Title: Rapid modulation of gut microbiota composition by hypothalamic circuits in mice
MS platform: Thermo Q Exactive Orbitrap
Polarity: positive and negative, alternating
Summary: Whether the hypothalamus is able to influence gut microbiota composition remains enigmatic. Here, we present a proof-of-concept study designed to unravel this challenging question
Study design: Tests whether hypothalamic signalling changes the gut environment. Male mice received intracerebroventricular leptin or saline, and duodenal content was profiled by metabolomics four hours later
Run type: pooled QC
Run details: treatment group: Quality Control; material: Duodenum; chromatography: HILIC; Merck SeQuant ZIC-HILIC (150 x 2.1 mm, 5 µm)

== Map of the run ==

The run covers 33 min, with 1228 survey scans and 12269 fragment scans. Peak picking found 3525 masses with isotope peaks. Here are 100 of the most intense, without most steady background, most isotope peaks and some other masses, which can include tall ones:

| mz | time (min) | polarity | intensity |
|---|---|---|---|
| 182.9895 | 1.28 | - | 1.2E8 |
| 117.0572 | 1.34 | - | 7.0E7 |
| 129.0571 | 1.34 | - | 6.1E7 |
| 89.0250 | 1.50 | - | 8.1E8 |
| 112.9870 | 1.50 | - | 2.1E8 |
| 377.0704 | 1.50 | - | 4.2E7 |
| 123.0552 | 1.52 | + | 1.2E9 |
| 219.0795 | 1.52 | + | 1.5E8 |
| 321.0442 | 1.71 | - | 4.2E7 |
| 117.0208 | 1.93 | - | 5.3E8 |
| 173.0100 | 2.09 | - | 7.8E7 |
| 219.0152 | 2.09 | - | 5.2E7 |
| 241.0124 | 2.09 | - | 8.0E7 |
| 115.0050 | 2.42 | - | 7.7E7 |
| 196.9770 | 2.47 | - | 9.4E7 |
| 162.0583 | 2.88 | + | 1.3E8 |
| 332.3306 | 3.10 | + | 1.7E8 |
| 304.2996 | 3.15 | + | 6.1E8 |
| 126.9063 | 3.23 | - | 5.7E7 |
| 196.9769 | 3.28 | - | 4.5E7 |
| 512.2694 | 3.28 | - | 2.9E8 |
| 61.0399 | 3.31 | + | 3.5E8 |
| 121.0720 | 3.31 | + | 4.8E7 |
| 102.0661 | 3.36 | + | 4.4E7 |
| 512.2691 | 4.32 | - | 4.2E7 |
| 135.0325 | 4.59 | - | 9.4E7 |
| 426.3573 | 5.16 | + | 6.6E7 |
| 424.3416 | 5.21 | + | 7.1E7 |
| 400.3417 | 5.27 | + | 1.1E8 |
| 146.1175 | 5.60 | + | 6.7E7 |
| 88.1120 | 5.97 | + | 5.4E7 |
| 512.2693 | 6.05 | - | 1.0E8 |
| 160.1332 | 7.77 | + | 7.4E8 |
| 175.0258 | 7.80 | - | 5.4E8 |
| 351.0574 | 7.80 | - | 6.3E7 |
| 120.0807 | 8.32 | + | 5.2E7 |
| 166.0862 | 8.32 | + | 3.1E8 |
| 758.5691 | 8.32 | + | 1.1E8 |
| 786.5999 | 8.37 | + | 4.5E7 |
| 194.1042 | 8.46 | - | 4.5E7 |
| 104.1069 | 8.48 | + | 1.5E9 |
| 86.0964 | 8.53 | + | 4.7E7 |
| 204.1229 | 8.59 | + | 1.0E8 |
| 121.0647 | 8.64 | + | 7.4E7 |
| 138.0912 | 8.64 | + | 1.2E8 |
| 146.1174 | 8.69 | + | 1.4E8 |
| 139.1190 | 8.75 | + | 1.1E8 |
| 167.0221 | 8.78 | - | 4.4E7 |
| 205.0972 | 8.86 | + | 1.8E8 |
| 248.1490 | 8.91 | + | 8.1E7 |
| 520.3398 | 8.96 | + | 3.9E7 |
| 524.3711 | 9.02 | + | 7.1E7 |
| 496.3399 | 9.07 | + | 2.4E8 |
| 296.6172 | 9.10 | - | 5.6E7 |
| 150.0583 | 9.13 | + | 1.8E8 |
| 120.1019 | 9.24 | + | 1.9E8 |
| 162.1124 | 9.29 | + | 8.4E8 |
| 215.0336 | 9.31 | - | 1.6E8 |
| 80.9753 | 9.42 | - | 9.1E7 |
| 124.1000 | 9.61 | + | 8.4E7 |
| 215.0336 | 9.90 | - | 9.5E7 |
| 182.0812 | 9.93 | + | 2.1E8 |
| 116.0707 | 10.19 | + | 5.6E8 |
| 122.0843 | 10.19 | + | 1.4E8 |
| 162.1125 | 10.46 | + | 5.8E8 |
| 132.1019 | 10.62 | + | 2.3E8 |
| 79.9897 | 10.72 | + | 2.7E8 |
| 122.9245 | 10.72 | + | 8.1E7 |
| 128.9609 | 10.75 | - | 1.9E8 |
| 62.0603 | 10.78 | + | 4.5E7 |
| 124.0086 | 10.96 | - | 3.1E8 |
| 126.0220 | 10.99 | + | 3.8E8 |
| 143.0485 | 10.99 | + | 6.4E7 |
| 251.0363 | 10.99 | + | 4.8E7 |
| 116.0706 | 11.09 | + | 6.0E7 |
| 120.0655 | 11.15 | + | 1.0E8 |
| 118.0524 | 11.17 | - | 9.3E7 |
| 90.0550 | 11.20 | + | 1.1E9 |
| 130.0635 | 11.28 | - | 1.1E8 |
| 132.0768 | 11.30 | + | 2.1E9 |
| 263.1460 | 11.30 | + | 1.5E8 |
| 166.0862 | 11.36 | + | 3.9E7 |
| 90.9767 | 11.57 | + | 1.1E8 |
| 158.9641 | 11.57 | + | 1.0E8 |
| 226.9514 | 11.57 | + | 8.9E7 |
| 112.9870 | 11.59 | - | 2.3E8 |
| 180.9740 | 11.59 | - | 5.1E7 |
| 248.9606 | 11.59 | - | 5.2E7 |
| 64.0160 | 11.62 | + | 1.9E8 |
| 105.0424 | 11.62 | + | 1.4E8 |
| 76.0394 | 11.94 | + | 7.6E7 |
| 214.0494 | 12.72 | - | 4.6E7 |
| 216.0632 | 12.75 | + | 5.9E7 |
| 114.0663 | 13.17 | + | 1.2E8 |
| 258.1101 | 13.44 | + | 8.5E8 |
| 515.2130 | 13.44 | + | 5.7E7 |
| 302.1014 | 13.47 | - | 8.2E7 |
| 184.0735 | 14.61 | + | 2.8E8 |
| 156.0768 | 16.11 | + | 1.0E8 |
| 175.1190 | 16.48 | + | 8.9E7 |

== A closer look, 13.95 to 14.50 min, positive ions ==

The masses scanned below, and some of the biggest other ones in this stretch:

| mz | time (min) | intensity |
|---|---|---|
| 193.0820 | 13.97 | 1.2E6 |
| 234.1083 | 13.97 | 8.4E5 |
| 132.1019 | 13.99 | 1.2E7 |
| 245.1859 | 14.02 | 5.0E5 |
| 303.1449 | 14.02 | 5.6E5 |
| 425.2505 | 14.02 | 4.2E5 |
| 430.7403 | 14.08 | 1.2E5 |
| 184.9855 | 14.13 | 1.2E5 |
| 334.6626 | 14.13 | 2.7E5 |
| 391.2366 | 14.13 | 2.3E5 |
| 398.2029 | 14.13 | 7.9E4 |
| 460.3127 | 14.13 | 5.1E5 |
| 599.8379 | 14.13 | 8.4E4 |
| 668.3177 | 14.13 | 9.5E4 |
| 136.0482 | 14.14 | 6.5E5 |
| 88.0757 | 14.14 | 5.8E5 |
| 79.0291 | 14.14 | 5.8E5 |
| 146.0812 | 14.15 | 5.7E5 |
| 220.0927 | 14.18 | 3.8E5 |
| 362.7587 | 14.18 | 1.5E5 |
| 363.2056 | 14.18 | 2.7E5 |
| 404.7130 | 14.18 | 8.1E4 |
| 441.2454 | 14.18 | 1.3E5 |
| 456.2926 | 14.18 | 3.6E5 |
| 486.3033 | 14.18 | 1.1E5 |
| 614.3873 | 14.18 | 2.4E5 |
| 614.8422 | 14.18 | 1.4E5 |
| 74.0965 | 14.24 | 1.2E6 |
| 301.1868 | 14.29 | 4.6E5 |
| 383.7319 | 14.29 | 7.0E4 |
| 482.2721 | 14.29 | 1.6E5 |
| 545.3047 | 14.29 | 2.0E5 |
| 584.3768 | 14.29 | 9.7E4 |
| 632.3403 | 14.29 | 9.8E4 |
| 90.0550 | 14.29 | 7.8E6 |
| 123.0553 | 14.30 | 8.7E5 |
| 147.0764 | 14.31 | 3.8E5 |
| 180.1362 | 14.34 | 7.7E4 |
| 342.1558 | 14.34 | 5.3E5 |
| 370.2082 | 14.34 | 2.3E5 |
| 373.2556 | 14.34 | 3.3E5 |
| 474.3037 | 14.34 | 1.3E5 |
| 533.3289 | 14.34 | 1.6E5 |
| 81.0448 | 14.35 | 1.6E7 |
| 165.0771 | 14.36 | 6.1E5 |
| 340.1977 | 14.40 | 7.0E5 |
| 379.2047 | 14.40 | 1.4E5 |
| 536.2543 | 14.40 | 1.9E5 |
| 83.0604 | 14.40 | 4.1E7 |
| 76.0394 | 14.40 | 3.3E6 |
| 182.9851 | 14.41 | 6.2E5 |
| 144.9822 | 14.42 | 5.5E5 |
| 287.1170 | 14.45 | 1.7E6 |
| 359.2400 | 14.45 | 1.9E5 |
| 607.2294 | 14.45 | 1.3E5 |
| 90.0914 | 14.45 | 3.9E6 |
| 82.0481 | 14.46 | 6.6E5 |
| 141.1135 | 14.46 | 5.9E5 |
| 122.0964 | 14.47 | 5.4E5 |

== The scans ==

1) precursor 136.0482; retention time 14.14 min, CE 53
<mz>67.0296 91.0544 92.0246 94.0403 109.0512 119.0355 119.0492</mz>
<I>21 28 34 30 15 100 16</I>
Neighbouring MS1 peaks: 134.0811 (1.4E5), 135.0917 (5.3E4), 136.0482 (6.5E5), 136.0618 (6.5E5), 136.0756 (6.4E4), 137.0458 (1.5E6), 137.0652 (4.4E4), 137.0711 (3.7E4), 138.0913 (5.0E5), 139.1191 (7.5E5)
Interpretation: Small ions: 94.0403 C4H4N3+, 92.0246 C4H2N3+, 67.0296 C3H3N2+. The spectrum may be mixed.

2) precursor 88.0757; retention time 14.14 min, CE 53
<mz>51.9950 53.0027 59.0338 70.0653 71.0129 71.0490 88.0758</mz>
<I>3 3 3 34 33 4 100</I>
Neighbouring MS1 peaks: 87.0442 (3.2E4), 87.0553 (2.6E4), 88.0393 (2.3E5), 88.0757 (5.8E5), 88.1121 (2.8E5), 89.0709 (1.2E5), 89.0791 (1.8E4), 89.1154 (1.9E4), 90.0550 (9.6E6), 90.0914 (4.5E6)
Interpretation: Likely formula C4H9NO ([M+H]+, ion C4H10NO+). Estimated probability 0.85.
Fragment ions:
- 70.0653 = C4H8N+
- 71.0490 = C4H7O+
- 88.0758 = C4H10NO+ (precursor)

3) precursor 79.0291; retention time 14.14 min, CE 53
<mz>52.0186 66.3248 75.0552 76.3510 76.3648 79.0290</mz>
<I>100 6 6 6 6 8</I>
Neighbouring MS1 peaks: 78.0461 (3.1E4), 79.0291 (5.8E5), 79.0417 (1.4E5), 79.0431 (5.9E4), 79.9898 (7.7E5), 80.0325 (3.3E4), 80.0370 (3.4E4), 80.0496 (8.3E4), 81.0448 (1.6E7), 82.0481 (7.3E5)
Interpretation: Likely formula C4H2N2 ([M+H]+, ion C4H3N2+). This scan alone may not settle the call. Estimated probability 0.88.
Ranked candidates for C4H2N2 [M+H]+:
- fumaronitrile, N#CC=CC#N 38%
- 2-methylidenepropanedinitrile, C=C(C#N)C#N 5%
- not listed 57%
Fragment ions:
- 52.0186 = C3H2N+
- 79.0290 = C4H3N2+ (precursor)

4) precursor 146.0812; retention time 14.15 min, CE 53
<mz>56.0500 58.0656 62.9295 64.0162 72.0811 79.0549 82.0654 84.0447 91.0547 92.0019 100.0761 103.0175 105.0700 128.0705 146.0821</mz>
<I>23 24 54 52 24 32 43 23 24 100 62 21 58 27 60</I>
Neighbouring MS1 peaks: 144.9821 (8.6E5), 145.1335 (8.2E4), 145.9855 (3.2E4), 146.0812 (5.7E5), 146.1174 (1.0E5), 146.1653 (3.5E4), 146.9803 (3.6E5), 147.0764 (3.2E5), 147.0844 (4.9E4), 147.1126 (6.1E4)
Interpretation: Best ion formula, uncertain: C6H12NO3+.

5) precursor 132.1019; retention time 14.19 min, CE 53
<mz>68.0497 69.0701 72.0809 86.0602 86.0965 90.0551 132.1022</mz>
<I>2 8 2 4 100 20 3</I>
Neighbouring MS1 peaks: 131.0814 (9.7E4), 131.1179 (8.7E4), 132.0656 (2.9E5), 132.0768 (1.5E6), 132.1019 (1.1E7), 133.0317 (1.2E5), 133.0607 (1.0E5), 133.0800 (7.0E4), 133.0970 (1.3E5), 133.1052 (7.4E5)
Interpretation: [M+H]+ of C6H13NO2; a weak lead is Leucine, CC(C)CC(N)C(=O)O or something close to it. Estimated probability 0.55.
Fragment ions:
- 69.0701 = C5H9+
- 86.0602 = C4H8NO+
- 86.0965 = C5H12N+
- 90.0551 = C3H8NO2+
- 132.1022 = C6H14NO2+ (precursor)

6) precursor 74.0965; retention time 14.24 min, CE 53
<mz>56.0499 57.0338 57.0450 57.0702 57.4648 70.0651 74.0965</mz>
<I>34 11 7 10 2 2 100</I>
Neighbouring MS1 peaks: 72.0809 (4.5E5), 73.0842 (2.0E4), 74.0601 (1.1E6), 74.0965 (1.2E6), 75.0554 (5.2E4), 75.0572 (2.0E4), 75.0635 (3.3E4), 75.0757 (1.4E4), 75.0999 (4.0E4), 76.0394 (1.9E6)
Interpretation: Best ion formula, uncertain: C4H12N+.

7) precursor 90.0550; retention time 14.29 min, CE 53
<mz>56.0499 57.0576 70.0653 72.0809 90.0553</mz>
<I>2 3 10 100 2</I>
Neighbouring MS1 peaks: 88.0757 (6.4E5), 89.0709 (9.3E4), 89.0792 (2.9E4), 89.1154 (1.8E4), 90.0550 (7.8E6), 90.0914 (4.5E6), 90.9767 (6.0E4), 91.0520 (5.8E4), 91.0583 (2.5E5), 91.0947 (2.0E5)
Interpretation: The ion is C3H8NO2+. Some main peaks are unassigned, so the spectrum may be mixed.

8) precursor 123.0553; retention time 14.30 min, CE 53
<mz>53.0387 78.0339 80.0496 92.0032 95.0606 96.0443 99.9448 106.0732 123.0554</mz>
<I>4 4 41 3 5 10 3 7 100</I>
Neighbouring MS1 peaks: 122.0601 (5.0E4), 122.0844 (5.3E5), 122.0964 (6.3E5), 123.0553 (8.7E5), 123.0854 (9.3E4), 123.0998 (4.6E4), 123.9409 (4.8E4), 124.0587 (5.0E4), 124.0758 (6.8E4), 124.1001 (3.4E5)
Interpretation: Tentatively Nicotinamide, NC(=O)c1cccnc1 (C6H6N2O, [M+H]+). Estimated probability 0.63.
Ranked candidates for C6H6N2O [M+H]+:
- Nicotinamide, NC(=O)c1cccnc1 63%
- not listed 37%
Fragment ions:
- 53.0387 = C4H5+
- 78.0339 = C5H4N+
- 80.0496 = C5H6N+
- 95.0606 = C5H7N2+
- 96.0443 = C5H6NO+
- 123.0554 = C6H7N2O+ (precursor)

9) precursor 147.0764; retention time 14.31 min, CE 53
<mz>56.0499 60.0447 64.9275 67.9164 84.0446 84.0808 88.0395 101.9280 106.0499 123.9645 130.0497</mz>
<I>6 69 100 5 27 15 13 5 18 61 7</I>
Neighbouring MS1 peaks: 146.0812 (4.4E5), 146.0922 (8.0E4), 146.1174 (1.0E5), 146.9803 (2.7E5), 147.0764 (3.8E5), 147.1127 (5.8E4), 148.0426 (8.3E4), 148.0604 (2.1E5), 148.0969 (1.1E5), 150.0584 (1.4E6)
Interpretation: The ion is C5H11N2O3+. The spectrum may be mixed.

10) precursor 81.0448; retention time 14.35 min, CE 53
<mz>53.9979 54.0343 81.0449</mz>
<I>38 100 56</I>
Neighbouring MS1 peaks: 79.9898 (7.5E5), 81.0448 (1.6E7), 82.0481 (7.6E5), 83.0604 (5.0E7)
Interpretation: Likely formula C4H4N2 ([M+H]+, ion C4H5N2+). Estimated probability 0.88.
Ranked candidates:
- Pyrimidine, c1cncnc1 as [M+H]+ 17%
- 1H-imidazol-5-ylmethanol, OCc1cnc[nH]1 as [M+H-H2O]+ 7%
- Pyrazine, c1cnccn1 as [M+H]+ 3%
- not listed 73%
Fragment ions:
- 54.0343 = C3H4N+
- 81.0449 = C4H5N2+ (precursor)

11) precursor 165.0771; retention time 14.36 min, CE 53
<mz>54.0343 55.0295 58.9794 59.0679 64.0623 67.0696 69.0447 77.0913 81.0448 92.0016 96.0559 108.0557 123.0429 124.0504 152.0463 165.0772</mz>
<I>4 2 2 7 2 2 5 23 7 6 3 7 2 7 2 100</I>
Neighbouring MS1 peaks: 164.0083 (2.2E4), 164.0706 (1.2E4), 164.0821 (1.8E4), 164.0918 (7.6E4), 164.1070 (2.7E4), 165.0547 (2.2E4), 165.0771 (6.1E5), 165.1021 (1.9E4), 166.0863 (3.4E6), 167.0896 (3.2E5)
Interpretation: Best ion formula, uncertain: C7H9N4O+. Estimated probability 0.84.
Fragment ions:
- 54.0343 = C3H4N+
- 55.0295 = C2H3N2+
- 69.0447 = C3H5N2+
- 81.0448 = C4H5N2+
- 92.0016 = C4N2O+•
- 96.0559 = C4H6N3+
- 108.0557 = C5H6N3+
- 123.0429 = C5H5N3O+•
- 124.0504 = C5H6N3O+
- 165.0772 = C7H9N4O+ (precursor)

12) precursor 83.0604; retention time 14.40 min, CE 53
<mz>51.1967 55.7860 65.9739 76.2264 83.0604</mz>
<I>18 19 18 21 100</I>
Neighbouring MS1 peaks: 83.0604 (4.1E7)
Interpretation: The ion is C4H7N2+. This scan alone may not settle the call.

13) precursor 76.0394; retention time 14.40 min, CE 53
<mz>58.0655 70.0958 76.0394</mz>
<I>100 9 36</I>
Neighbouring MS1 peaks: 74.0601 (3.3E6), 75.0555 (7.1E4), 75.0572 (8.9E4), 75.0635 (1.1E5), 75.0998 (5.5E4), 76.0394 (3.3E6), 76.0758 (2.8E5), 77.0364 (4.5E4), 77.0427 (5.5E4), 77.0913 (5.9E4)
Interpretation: The ion is C2H6NO2+. This scan alone may not settle the call. Some main peaks are unassigned, so the spectrum may be mixed.

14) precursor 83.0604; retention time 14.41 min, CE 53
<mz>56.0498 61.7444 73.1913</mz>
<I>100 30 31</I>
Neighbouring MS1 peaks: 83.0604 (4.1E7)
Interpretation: Likely formula C4H6N2 ([M+H]+, ion C4H7N2+). This scan alone may not settle the call. Estimated probability 0.71.
Ranked candidates for C4H6N2 [M+H]+:
- Fomepizole, Cc1cn[nH]c1 33%
- 1-Methylimidazole, Cn1ccnc1 8%
- not listed 59%
Fragment ions:
- 56.0498 = C3H6N+

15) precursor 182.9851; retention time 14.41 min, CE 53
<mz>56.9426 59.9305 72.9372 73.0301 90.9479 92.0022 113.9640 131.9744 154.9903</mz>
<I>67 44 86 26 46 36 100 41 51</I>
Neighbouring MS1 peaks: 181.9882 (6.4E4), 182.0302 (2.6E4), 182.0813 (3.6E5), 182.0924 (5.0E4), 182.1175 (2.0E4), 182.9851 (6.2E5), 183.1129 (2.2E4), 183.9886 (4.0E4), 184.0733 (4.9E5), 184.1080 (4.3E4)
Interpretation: Reads as inorganic or metal-containing ion. Estimated probability 0.80.

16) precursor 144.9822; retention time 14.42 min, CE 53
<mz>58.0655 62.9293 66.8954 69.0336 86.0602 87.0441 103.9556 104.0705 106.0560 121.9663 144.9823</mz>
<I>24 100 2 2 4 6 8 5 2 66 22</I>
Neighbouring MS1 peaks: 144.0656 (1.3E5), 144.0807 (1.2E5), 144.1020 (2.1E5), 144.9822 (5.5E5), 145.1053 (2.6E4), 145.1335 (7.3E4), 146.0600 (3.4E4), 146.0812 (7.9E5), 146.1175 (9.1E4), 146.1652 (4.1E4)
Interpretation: Reads as inorganic or metal-containing ion. Estimated probability 0.80.

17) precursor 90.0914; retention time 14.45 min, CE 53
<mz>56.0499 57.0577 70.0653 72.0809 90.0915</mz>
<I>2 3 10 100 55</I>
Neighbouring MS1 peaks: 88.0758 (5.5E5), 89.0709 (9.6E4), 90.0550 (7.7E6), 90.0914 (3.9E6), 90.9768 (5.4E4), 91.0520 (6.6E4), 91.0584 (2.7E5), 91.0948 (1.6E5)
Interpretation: [M+H]+ of C4H11NO, probably Dimethylethanolamine, CN(C)CCO. Estimated probability 0.77. The spectrum may be mixed.
Ranked candidates for C4H11NO [M+H]+:
- Dimethylethanolamine, CN(C)CCO 77%
- not listed 23%
Fragment ions:
- 72.0809 = C4H10N+
- 90.0915 = C4H12NO+ (precursor)

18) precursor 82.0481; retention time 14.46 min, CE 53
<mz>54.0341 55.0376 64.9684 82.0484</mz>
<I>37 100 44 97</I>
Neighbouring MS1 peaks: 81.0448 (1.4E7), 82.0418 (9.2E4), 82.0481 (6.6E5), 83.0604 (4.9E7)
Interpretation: The ion is C4H5N2+. The selected precursor is its M+1 isotope peak.

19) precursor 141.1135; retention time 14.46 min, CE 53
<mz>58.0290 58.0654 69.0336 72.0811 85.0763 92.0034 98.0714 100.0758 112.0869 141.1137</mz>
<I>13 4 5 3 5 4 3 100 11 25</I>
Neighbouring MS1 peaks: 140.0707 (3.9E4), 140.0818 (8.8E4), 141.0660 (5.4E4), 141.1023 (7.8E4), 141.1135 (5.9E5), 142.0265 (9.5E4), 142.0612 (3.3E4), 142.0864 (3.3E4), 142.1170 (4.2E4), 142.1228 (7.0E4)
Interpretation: The ion is C6H13N4+.

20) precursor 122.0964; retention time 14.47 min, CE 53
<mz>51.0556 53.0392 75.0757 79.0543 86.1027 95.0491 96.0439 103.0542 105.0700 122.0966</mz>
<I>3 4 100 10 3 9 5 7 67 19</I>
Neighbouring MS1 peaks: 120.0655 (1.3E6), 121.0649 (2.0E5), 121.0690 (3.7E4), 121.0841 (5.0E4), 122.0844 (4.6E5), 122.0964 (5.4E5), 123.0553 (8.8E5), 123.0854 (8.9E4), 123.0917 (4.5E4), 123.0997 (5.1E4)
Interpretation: The ion is C8H12N+. The spectrum may be mixed.

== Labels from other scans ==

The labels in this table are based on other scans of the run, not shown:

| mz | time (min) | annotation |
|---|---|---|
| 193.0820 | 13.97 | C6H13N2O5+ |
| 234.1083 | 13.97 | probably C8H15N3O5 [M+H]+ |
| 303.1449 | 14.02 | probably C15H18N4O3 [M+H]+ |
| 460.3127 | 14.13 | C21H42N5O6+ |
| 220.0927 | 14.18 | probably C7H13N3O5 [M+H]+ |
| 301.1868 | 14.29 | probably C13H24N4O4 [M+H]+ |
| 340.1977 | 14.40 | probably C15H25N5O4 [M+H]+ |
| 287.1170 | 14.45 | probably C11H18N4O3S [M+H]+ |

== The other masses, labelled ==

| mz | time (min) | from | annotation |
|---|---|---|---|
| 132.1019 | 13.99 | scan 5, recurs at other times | tentatively Leucine or an isomer, C6H13NO2 [M+H]+ (perhaps background, or a peak's tail) |
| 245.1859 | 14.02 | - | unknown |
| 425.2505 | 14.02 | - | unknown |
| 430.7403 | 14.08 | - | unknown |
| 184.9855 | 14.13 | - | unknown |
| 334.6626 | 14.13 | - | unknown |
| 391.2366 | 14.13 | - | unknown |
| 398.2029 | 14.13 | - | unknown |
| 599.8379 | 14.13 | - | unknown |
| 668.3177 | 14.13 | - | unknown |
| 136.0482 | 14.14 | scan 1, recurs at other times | unknown (perhaps background, or a peak's tail) |
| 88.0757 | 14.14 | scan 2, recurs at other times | probably C4H9NO [M+H]+ (perhaps background, or a peak's tail) |
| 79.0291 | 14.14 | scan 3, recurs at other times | probably C4H2N2 [M+H]+ (perhaps background, or a peak's tail) |
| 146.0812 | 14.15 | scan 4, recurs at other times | tentatively C6H12NO3+ (perhaps background, or a peak's tail) |
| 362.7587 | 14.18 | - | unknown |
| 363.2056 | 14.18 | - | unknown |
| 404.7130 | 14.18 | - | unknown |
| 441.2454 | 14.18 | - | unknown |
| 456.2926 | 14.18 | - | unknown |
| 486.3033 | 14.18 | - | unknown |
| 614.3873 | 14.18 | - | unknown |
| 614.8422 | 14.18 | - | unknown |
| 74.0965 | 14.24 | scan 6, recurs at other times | tentatively C4H12N+ (perhaps background, or a peak's tail) |
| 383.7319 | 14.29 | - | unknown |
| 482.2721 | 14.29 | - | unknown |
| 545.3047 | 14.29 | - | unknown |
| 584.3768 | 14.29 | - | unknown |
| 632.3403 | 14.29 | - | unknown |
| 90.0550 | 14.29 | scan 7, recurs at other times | probably C3H8NO2+ (the spectrum may be mixed) (perhaps background, or a peak's tail) |
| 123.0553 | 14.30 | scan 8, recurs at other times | tentatively Nicotinamide, C6H6N2O [M+H]+ (perhaps background, or a peak's tail) |
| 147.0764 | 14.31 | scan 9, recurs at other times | probably C5H11N2O3+ (the spectrum may be mixed) (perhaps background, or a peak's tail) |
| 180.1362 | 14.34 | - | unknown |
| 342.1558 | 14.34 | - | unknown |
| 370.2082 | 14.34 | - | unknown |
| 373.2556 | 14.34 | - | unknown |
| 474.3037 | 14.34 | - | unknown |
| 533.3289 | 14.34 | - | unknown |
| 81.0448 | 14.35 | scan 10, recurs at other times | probably C4H4N2 [M+H]+ (perhaps background, or a peak's tail) |
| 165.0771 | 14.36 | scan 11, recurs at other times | tentatively C7H9N4O+ (perhaps background, or a peak's tail) |
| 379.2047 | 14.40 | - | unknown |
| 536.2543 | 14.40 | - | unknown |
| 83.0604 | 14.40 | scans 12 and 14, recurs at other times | probably C4H6N2 [M+H]+ (perhaps background, or a peak's tail) |
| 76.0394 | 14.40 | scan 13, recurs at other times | probably C2H6NO2+ (the spectrum may be mixed) (perhaps background, or a peak's tail) |
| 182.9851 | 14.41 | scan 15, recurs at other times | probably an inorganic or metal-containing ion (perhaps background, or a peak's tail) |
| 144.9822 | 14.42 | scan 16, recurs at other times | probably an inorganic or metal-containing ion (perhaps background, or a peak's tail) |
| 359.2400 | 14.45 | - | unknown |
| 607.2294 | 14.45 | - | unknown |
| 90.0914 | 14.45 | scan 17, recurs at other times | likely Dimethylethanolamine, C4H11NO [M+H]+ (the spectrum may be mixed) (perhaps background, or a peak's tail) |
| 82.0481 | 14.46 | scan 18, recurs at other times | perhaps an isotope peak of C4H5N2+ (perhaps background, or a peak's tail) |
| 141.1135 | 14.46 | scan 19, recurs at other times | probably C6H13N4+ (perhaps background, or a peak's tail) |
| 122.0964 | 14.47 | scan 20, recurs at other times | probably C8H12N+ (the spectrum may be mixed) (perhaps background, or a peak's tail) |